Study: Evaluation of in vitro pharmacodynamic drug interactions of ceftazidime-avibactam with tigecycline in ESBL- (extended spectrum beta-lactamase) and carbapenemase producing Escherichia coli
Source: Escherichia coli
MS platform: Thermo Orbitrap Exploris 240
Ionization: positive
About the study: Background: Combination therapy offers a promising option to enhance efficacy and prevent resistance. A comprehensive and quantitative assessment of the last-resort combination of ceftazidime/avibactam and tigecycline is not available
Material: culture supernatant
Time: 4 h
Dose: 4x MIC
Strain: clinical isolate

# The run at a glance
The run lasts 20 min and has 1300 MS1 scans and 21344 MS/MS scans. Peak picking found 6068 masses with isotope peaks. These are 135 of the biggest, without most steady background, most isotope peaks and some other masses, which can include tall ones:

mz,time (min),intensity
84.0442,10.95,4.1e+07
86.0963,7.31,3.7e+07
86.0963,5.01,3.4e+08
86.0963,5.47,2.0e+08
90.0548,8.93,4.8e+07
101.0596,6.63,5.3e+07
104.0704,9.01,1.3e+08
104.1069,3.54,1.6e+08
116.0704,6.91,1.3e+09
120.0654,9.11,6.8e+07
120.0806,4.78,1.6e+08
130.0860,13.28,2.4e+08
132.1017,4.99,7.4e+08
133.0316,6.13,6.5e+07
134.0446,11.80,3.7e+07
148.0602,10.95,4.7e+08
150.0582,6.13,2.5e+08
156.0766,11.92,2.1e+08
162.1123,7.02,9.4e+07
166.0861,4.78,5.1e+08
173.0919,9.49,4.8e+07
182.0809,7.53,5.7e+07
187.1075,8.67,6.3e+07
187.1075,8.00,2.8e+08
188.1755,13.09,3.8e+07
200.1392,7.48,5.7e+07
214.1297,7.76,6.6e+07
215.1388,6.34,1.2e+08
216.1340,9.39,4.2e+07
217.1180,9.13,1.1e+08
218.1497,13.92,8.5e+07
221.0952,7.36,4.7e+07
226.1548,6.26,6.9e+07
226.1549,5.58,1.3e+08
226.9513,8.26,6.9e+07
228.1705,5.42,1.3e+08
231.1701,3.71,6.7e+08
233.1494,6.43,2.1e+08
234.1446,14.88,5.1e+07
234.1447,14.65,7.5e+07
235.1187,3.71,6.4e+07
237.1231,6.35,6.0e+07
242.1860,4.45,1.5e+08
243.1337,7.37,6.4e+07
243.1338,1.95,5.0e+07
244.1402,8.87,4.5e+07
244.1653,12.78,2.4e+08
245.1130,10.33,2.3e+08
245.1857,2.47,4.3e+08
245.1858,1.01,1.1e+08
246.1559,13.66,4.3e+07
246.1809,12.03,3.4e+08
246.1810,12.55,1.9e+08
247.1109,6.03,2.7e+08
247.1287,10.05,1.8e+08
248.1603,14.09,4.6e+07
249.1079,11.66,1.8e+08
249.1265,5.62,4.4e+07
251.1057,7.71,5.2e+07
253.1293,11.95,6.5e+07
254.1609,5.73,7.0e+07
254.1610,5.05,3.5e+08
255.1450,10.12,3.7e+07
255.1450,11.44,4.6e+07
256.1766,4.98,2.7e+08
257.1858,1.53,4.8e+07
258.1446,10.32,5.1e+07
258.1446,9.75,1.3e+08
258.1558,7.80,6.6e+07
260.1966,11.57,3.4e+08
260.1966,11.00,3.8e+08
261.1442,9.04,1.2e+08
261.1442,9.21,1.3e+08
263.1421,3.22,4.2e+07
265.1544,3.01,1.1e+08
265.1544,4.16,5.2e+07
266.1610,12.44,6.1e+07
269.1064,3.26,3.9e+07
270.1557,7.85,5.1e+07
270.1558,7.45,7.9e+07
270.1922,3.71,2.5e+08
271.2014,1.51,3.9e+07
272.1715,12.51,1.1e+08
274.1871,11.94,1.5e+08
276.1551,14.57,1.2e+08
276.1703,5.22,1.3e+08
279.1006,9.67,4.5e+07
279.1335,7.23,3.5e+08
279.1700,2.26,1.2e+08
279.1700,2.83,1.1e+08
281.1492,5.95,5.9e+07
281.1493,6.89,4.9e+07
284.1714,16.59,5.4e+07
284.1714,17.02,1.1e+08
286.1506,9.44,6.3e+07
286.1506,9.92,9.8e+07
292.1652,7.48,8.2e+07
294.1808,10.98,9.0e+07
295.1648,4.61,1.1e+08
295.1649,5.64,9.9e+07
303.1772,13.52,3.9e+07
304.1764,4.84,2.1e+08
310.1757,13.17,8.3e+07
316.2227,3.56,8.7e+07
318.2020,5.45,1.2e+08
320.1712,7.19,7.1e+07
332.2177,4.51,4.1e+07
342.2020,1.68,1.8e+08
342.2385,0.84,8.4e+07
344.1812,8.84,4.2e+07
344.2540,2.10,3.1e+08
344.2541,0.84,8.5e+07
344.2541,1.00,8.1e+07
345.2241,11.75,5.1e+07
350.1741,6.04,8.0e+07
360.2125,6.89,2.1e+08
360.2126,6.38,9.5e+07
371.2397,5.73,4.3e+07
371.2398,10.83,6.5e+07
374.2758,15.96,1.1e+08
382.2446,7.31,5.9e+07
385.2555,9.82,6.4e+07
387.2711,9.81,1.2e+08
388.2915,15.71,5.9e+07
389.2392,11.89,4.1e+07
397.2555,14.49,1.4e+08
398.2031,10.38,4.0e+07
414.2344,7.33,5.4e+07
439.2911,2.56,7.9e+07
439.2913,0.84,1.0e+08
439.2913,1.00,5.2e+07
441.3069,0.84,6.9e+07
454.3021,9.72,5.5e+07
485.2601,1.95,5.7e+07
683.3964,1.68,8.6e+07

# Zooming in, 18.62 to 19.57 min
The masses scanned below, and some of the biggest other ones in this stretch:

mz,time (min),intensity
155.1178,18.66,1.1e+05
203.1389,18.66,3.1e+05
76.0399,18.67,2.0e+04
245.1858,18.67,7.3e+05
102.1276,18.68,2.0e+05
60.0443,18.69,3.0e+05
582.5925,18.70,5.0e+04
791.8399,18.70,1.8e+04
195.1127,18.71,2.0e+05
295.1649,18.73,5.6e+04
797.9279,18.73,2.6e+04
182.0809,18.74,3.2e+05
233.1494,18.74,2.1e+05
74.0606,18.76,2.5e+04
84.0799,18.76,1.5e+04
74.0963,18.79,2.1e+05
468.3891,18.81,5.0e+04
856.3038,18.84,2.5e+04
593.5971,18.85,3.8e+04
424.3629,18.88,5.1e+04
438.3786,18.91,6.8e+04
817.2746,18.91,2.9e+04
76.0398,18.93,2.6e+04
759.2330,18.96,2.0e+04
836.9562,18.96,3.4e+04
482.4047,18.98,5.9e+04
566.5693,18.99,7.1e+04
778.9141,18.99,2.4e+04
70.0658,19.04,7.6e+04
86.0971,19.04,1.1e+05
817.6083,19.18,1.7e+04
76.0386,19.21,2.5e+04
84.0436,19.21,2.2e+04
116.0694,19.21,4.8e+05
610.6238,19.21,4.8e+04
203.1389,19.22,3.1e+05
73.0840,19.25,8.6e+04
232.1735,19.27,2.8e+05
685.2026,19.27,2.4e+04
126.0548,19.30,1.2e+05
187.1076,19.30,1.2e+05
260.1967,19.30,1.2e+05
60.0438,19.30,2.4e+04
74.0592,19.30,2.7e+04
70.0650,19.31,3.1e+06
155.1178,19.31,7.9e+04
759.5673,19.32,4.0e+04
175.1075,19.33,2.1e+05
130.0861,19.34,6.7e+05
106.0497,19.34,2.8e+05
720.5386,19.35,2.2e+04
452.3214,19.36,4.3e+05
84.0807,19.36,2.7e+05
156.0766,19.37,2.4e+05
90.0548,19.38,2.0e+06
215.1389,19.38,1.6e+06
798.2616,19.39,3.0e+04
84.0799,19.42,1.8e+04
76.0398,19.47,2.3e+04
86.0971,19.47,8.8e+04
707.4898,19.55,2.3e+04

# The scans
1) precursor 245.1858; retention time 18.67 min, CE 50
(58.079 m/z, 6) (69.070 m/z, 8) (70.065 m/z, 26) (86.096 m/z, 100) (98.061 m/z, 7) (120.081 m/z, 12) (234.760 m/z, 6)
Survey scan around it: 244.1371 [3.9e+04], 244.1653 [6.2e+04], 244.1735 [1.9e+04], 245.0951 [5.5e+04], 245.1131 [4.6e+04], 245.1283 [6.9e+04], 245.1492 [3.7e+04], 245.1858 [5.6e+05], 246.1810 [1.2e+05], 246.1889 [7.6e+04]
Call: [M+H]+ of C12H24N2O3; a weak lead is H-Leu-Ile-OH, CCC(C)C(NC(=O)C(N)CC(C)C)C(=O)O or something close to it. Likely class: Carboxylic acids and derivatives.
Peak formulas, by exact mass:
69.070 = C5H9+
70.065 = C4H8N+
86.096 = C5H12N+
98.061 = C5H8NO+
120.081 = C8H10N+

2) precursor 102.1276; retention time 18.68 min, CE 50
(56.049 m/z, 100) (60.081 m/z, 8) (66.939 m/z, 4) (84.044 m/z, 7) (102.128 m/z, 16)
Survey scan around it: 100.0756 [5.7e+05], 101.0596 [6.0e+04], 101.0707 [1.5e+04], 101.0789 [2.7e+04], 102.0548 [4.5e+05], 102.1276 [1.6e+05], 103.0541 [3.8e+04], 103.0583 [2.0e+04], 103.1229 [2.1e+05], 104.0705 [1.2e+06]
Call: Composition C6H16N+; not identified further. The spectrum may be mixed.

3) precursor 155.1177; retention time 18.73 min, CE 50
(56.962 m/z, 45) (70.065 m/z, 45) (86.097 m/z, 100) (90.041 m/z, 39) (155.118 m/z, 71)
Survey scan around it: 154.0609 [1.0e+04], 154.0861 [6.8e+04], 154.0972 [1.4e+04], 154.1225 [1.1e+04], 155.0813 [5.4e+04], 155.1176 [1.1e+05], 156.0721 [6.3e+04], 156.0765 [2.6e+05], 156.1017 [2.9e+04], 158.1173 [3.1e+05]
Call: Likely formula C8H14N2O ([M+H]+, ion C8H15N2O+).
Peak formulas, by exact mass:
70.065 = C4H8N+
86.097 = C5H12N+
155.118 = C8H15N2O+ precursor

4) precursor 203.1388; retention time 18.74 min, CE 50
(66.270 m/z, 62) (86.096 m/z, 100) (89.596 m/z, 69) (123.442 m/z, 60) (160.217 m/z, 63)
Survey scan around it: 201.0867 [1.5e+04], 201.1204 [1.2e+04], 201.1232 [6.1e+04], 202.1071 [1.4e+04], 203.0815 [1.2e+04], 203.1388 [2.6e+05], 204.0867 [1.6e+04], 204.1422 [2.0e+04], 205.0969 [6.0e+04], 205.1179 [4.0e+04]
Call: Composition C9H19N2O3+; not identified further. A better scan would help confirm this. Some main peaks are unassigned, so the spectrum may be mixed.

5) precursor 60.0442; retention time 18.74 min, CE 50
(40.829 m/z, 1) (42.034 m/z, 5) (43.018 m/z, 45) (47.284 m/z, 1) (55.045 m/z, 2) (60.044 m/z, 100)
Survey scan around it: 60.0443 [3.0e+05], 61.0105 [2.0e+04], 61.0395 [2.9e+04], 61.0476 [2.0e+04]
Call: Composition C2H6NO+; not identified further.
Peak formulas, by exact mass:
42.034 = C2H4N+
43.018 = C2H3O+
60.044 = C2H6NO+ precursor

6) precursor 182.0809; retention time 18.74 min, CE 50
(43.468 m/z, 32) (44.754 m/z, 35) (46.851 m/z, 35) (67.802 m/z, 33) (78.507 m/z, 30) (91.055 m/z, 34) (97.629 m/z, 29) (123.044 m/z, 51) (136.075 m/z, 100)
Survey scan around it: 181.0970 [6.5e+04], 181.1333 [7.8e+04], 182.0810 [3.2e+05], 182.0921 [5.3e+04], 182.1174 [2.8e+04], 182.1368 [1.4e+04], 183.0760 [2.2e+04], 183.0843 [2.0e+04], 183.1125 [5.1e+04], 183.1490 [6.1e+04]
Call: Likely formula C9H11NO3 ([M+H]+, ion C9H12NO3+). Some main peaks are unassigned, so the spectrum may be mixed.

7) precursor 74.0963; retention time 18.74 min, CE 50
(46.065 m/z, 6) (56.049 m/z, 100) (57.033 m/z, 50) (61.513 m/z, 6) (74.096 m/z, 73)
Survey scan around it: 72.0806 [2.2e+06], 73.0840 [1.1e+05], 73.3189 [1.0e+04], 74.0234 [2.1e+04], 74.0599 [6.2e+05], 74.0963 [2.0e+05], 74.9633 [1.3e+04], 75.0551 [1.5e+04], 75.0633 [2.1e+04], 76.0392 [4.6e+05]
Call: Best ion formula, uncertain: C4H12N+. The spectrum may be mixed.

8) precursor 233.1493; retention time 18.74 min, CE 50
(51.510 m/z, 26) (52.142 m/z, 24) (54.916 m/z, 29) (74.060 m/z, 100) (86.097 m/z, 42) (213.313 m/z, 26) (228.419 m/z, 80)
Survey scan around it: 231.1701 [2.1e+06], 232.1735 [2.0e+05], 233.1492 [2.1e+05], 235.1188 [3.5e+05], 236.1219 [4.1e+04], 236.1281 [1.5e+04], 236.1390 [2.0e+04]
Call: Likely formula C10H20N2O4 ([M+H]+, ion C10H21N2O4+). Some main peaks are unassigned, so the spectrum may be mixed.

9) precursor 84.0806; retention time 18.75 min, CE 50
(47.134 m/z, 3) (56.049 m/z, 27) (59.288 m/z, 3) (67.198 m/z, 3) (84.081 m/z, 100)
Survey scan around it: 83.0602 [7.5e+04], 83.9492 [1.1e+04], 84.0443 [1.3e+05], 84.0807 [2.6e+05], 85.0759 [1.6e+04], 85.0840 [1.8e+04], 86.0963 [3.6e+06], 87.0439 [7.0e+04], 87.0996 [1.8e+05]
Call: Likely formula C5H9N ([M+H]+, ion C5H10N+). A better scan would help confirm this.
Peak formulas, by exact mass:
56.049 = C3H6N+
84.081 = C5H10N+ precursor
Ranked candidates for C5H9N [M+H]+:
Pentanenitrile, CCCCC#N 0.13
not listed 0.87

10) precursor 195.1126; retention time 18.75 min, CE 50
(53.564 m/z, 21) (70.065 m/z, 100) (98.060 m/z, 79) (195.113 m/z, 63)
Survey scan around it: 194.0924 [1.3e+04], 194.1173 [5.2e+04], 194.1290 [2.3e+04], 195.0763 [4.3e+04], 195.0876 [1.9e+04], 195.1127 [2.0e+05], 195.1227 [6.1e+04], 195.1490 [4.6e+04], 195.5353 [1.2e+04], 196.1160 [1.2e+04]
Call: Composition C10H15N2O2+; not identified further.
Peak formulas, by exact mass:
70.065 = C4H8N+
98.060 = C5H8NO+
195.113 = C10H15N2O2+ precursor

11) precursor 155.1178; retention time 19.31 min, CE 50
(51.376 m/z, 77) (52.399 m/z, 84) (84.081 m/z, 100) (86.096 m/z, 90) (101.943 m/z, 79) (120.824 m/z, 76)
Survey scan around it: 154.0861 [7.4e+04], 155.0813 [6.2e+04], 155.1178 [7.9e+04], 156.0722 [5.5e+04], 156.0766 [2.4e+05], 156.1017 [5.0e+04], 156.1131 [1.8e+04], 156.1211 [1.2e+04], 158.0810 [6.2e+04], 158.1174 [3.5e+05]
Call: Likely formula C8H14N2O ([M+H]+, ion C8H15N2O+). Some main peaks are unassigned, so the spectrum may be mixed.

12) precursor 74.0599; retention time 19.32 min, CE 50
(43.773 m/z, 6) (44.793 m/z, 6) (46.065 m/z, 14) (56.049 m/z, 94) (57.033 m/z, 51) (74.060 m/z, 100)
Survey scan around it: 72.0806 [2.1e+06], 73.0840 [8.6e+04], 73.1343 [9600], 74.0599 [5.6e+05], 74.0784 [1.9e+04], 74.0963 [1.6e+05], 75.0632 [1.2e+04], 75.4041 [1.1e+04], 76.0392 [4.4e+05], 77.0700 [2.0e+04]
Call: Likely formula C3H7NO ([M+H]+, ion C3H8NO+).
Peak formulas, by exact mass:
46.065 = C2H8N+
56.049 = C3H6N+
57.033 = C3H5O+
74.060 = C3H8NO+ precursor
Ranked candidates for C3H7NO [M+H]+:
Aminoacetone, CC(=O)CN 0.39
Propanamide, CCC(N)=O 0.09
2-aminoprop-2-en-1-ol, C=C(N)CO 0.03
not listed 0.49

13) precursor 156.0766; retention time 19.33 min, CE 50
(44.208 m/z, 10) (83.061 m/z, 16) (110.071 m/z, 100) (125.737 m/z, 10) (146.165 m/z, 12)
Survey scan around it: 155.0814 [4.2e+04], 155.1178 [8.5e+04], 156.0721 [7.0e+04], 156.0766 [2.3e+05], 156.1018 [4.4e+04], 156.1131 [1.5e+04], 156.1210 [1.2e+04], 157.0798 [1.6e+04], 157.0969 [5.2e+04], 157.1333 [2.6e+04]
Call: Likely formula C6H9N3O2 ([M+H]+, ion C6H10N3O2+).
Peak formulas, by exact mass:
83.061 = C4H7N2+
110.071 = C5H8N3+
Ranked candidates for C6H9N3O2 [M+H]+:
histidine, NC(Cc1c[nH]cn1)C(=O)O 0.34
not listed 0.66

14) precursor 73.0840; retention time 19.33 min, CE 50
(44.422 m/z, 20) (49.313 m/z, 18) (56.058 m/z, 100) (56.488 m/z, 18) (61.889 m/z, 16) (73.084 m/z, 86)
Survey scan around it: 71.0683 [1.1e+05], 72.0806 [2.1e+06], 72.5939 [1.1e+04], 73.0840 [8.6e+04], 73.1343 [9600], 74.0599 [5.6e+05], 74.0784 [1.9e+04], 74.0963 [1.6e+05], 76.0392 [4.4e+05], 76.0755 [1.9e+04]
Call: Composition C4H10N+; not identified further. The selected precursor is its M+1 isotope peak.

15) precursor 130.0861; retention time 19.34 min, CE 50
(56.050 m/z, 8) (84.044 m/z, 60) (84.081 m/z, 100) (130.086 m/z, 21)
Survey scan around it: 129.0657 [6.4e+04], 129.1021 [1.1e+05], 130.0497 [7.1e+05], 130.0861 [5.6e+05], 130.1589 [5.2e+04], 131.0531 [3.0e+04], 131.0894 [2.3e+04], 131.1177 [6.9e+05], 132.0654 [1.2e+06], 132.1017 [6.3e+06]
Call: [M+H]+ of C6H11NO2; best candidate, uncertain: Pipecolic acid, O=C(O)C1CCCCN1. Likely class: Carboxylic acids and derivatives. The spectrum may be mixed.
Peak formulas, by exact mass:
56.050 = C3H6N+
84.044 = C4H6NO+
84.081 = C5H10N+
130.086 = C6H12NO2+ precursor
Ranked candidates for C6H11NO2 [M+H]+:
Pipecolic acid, O=C(O)C1CCCCN1 0.70
not listed 0.30

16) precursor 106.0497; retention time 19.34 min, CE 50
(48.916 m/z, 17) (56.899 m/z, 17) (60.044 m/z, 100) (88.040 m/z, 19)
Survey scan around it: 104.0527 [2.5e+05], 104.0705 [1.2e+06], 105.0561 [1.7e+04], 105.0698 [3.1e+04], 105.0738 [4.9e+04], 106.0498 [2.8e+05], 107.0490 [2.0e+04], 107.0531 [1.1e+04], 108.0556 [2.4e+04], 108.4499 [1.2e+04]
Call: [M+H]+ of C3H7NO3; best candidate, uncertain: SERINE, NC(CO)C(=O)O. Likely class: Carboxylic acids and derivatives.
Peak formulas, by exact mass:
60.044 = C2H6NO+
88.040 = C3H6NO2+
Ranked candidates for C3H7NO3 [M+H]+:
SERINE, NC(CO)C(=O)O 0.68
not listed 0.32

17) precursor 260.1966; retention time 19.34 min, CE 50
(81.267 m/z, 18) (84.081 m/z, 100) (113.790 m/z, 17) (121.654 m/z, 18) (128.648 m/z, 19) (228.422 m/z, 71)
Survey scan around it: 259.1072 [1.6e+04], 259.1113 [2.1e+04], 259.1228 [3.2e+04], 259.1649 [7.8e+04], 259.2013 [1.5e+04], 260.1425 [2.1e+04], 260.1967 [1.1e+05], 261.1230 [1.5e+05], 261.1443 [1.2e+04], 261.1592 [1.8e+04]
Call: Composition C12H26N3O3+; not identified further. A better scan would help confirm this. Some main peaks are unassigned, so the spectrum may be mixed.

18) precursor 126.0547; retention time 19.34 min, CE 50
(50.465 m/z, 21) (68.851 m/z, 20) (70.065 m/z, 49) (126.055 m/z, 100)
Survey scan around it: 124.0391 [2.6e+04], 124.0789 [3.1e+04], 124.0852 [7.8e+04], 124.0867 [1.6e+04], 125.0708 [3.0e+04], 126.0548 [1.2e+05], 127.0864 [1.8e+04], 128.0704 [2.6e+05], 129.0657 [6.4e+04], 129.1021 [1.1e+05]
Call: Composition C6H8NO2+; not identified further. A better scan would help confirm this.
Peak formulas, by exact mass:
70.065 = C4H8N+
126.055 = C6H8NO2+ precursor

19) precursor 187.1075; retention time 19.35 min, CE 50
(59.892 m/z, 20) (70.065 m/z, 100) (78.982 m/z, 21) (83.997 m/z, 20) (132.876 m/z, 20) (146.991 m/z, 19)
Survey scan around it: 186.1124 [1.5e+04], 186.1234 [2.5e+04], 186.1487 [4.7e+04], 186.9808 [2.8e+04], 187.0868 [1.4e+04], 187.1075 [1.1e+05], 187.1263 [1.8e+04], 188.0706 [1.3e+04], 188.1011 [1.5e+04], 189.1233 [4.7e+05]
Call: Likely formula C8H14N2O3 ([M+H]+, ion C8H15N2O3+).

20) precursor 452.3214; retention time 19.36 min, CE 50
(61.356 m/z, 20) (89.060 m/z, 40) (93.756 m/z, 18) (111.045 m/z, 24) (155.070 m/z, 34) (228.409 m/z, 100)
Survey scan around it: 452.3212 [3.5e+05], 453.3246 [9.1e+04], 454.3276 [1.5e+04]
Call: Best ion formula, uncertain: C22H46NO8+. Some main peaks are unassigned, so the spectrum may be mixed.

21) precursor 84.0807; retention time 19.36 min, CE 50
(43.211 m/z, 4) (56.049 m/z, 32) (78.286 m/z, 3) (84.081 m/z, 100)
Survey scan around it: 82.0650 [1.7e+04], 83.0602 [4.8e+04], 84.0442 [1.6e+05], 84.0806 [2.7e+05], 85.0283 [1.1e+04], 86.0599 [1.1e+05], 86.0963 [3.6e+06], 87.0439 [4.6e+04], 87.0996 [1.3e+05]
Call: Composition C5H10N+; not identified further. A better scan would help confirm this.
Peak formulas, by exact mass:
56.049 = C3H6N+
84.081 = C5H10N+ precursor
Ranked candidates for C5H9N [M+H]+:
Pentanenitrile, CCCCC#N 0.11
2-Methylbutyronitrile, CCC(C)C#N 0.04
not listed 0.85

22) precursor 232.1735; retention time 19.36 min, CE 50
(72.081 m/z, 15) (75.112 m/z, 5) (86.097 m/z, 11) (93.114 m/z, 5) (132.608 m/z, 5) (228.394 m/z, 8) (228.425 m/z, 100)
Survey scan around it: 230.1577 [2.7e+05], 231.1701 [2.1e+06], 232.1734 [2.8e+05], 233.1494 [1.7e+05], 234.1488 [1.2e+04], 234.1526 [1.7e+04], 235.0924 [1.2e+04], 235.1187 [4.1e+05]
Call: Composition C11H23N2O3+; not identified further. The selected precursor is its M+1 isotope peak.

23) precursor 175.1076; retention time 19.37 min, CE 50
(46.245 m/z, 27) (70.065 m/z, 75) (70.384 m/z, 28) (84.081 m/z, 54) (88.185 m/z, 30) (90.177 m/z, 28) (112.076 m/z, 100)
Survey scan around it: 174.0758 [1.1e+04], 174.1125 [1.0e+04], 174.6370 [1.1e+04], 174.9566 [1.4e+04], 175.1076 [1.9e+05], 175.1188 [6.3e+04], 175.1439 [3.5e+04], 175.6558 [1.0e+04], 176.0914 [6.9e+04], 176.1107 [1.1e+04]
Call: Composition C7H15N2O3+; not identified further. Likely class: Carboxylic acids and derivatives.
Peak formulas, by exact mass:
70.065 = C4H8N+
84.081 = C5H10N+
112.076 = C6H10NO+
Ranked candidates for C7H14N2O3 [M+H]+:
N-epsilon-Formyl-L-lysine, NC(CCCCNC=O)C(=O)O 0.20
not listed 0.80

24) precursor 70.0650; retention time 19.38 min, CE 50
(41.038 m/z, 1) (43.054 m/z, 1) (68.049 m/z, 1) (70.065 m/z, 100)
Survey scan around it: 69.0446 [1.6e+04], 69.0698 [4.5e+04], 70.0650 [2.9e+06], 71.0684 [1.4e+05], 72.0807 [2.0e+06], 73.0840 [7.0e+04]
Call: Composition C4H8N+; not identified further.
Peak formulas, by exact mass:
41.038 = C3H5+
43.054 = C3H7+
70.065 = C4H8N+ precursor

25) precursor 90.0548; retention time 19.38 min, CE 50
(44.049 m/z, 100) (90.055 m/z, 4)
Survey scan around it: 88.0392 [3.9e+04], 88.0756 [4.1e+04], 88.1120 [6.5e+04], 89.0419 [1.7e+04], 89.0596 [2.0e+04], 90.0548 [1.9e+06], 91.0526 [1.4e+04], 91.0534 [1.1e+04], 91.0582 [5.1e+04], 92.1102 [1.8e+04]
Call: [M+H]+ of C3H7NO2; best candidate, uncertain: Alanine, CC(N)C(=O)O. Likely class: Carboxylic acids and derivatives.
Peak formulas, by exact mass:
44.049 = C2H6N+
90.055 = C3H8NO2+ precursor
Ranked candidates for C3H7NO2 [M+H]+:
Alanine, CC(N)C(=O)O 0.51
Sarcosine, CNCC(=O)O 0.13
not listed 0.36

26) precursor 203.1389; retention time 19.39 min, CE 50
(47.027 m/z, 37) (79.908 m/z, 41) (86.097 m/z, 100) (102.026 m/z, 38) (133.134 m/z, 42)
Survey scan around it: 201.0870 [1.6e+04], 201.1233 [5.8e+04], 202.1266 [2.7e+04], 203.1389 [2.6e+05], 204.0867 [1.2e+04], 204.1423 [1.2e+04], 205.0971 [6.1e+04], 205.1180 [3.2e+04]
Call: Best ion formula, uncertain: C9H19N2O3+. Likely class: Carboxylic acids and derivatives.
Peak formulas, by exact mass:
86.097 = C5H12N+
133.134 = C6H17N2O+
Ranked candidates for C9H18N2O3 [M+H]+:
Leu-ala, CC(C)CC(N)C(=O)NC(C)C(=O)O 0.42
not listed 0.58

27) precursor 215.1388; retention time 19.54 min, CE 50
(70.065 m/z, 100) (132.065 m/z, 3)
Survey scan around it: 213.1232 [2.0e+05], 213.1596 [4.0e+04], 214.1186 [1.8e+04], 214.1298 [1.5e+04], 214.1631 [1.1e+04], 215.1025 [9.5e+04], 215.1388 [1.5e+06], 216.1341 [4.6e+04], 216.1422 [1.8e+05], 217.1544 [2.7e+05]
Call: Likely H-Pro-Val-OH, CC(C)C(NC(=O)C1CCCN1)C(=O)O or a close isomer (C10H18N2O3, [M+H]+). Likely class: Carboxylic acids and derivatives.
Peak formulas, by exact mass:
70.065 = C4H8N+

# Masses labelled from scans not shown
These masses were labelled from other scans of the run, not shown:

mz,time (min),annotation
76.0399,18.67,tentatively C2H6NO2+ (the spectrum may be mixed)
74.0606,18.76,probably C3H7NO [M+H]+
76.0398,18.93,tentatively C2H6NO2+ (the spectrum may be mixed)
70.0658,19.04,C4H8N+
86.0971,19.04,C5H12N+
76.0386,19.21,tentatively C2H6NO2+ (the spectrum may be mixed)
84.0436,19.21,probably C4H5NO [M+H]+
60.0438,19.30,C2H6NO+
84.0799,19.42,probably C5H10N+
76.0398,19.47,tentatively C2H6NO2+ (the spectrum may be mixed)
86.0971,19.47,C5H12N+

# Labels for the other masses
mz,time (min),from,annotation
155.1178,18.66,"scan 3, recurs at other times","probably C8H14N2O [M+H]+ (perhaps background, or a peak's tail)"
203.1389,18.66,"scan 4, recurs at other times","probably C9H19N2O3+ (the spectrum may be mixed) (perhaps background, or a peak's tail)"
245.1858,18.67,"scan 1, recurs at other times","tentatively H-Leu-Ile-OH or an isomer, C12H24N2O3 [M+H]+ (perhaps background, or a peak's tail)"
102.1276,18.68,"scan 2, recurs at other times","probably C6H16N+ (the spectrum may be mixed) (perhaps background, or a peak's tail)"
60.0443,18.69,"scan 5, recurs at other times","C2H6NO+ (perhaps background, or a peak's tail)"
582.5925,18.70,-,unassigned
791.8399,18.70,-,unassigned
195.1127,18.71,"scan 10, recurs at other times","C10H15N2O2+ (perhaps background, or a peak's tail)"
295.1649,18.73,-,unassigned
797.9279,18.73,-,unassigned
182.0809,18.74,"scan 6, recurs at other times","probably C9H11NO3 [M+H]+ (the spectrum may be mixed) (perhaps background, or a peak's tail)"
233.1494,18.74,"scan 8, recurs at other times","probably C10H20N2O4 [M+H]+ (the spectrum may be mixed) (perhaps background, or a peak's tail)"
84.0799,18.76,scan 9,probably C5H9N [M+H]+
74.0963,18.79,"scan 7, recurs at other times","tentatively C4H12N+ (the spectrum may be mixed) (perhaps background, or a peak's tail)"
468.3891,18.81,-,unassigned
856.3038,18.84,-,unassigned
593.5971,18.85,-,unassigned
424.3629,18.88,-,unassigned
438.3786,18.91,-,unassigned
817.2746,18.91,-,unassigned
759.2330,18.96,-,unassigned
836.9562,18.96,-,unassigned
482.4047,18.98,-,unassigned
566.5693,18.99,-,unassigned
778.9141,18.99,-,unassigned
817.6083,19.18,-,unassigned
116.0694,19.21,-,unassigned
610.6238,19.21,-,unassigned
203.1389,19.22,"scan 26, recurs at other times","tentatively C9H19N2O3+ (perhaps background, or a peak's tail)"
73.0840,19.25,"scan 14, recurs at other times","perhaps an isotope peak of C4H10N+ (perhaps background, or a peak's tail)"
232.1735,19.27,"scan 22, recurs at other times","perhaps an isotope peak of C11H23N2O3+ (perhaps background, or a peak's tail)"
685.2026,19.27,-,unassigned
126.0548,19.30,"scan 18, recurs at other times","probably C6H8NO2+ (perhaps background, or a peak's tail)"
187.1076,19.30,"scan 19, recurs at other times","probably C8H14N2O3 [M+H]+ (perhaps background, or a peak's tail)"
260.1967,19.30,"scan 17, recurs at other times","probably C12H26N3O3+ (the spectrum may be mixed) (perhaps background, or a peak's tail)"
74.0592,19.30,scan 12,probably C3H7NO [M+H]+
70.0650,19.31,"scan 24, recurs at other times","C4H8N+ (perhaps background, or a peak's tail)"
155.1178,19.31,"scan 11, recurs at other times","probably C8H14N2O [M+H]+ (the spectrum may be mixed) (perhaps background, or a peak's tail)"
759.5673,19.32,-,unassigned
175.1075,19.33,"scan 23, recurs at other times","C7H15N2O3+ (perhaps background, or a peak's tail)"
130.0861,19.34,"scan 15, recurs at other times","tentatively Pipecolic acid, C6H11NO2 [M+H]+ (the spectrum may be mixed) (perhaps background, or a peak's tail)"
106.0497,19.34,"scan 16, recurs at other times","tentatively SERINE, C3H7NO3 [M+H]+ (perhaps background, or a peak's tail)"
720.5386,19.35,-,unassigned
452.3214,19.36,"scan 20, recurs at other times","tentatively C22H46NO8+ (the spectrum may be mixed) (perhaps background, or a peak's tail)"
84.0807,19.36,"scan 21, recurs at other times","probably C5H10N+ (perhaps background, or a peak's tail)"
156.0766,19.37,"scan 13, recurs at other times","probably C6H9N3O2 [M+H]+ (perhaps background, or a peak's tail)"
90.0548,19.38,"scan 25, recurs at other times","tentatively Alanine, C3H7NO2 [M+H]+ (perhaps background, or a peak's tail)"
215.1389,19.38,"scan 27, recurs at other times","likely H-Pro-Val-OH or an isomer, C10H18N2O3 [M+H]+ (perhaps background, or a peak's tail)"
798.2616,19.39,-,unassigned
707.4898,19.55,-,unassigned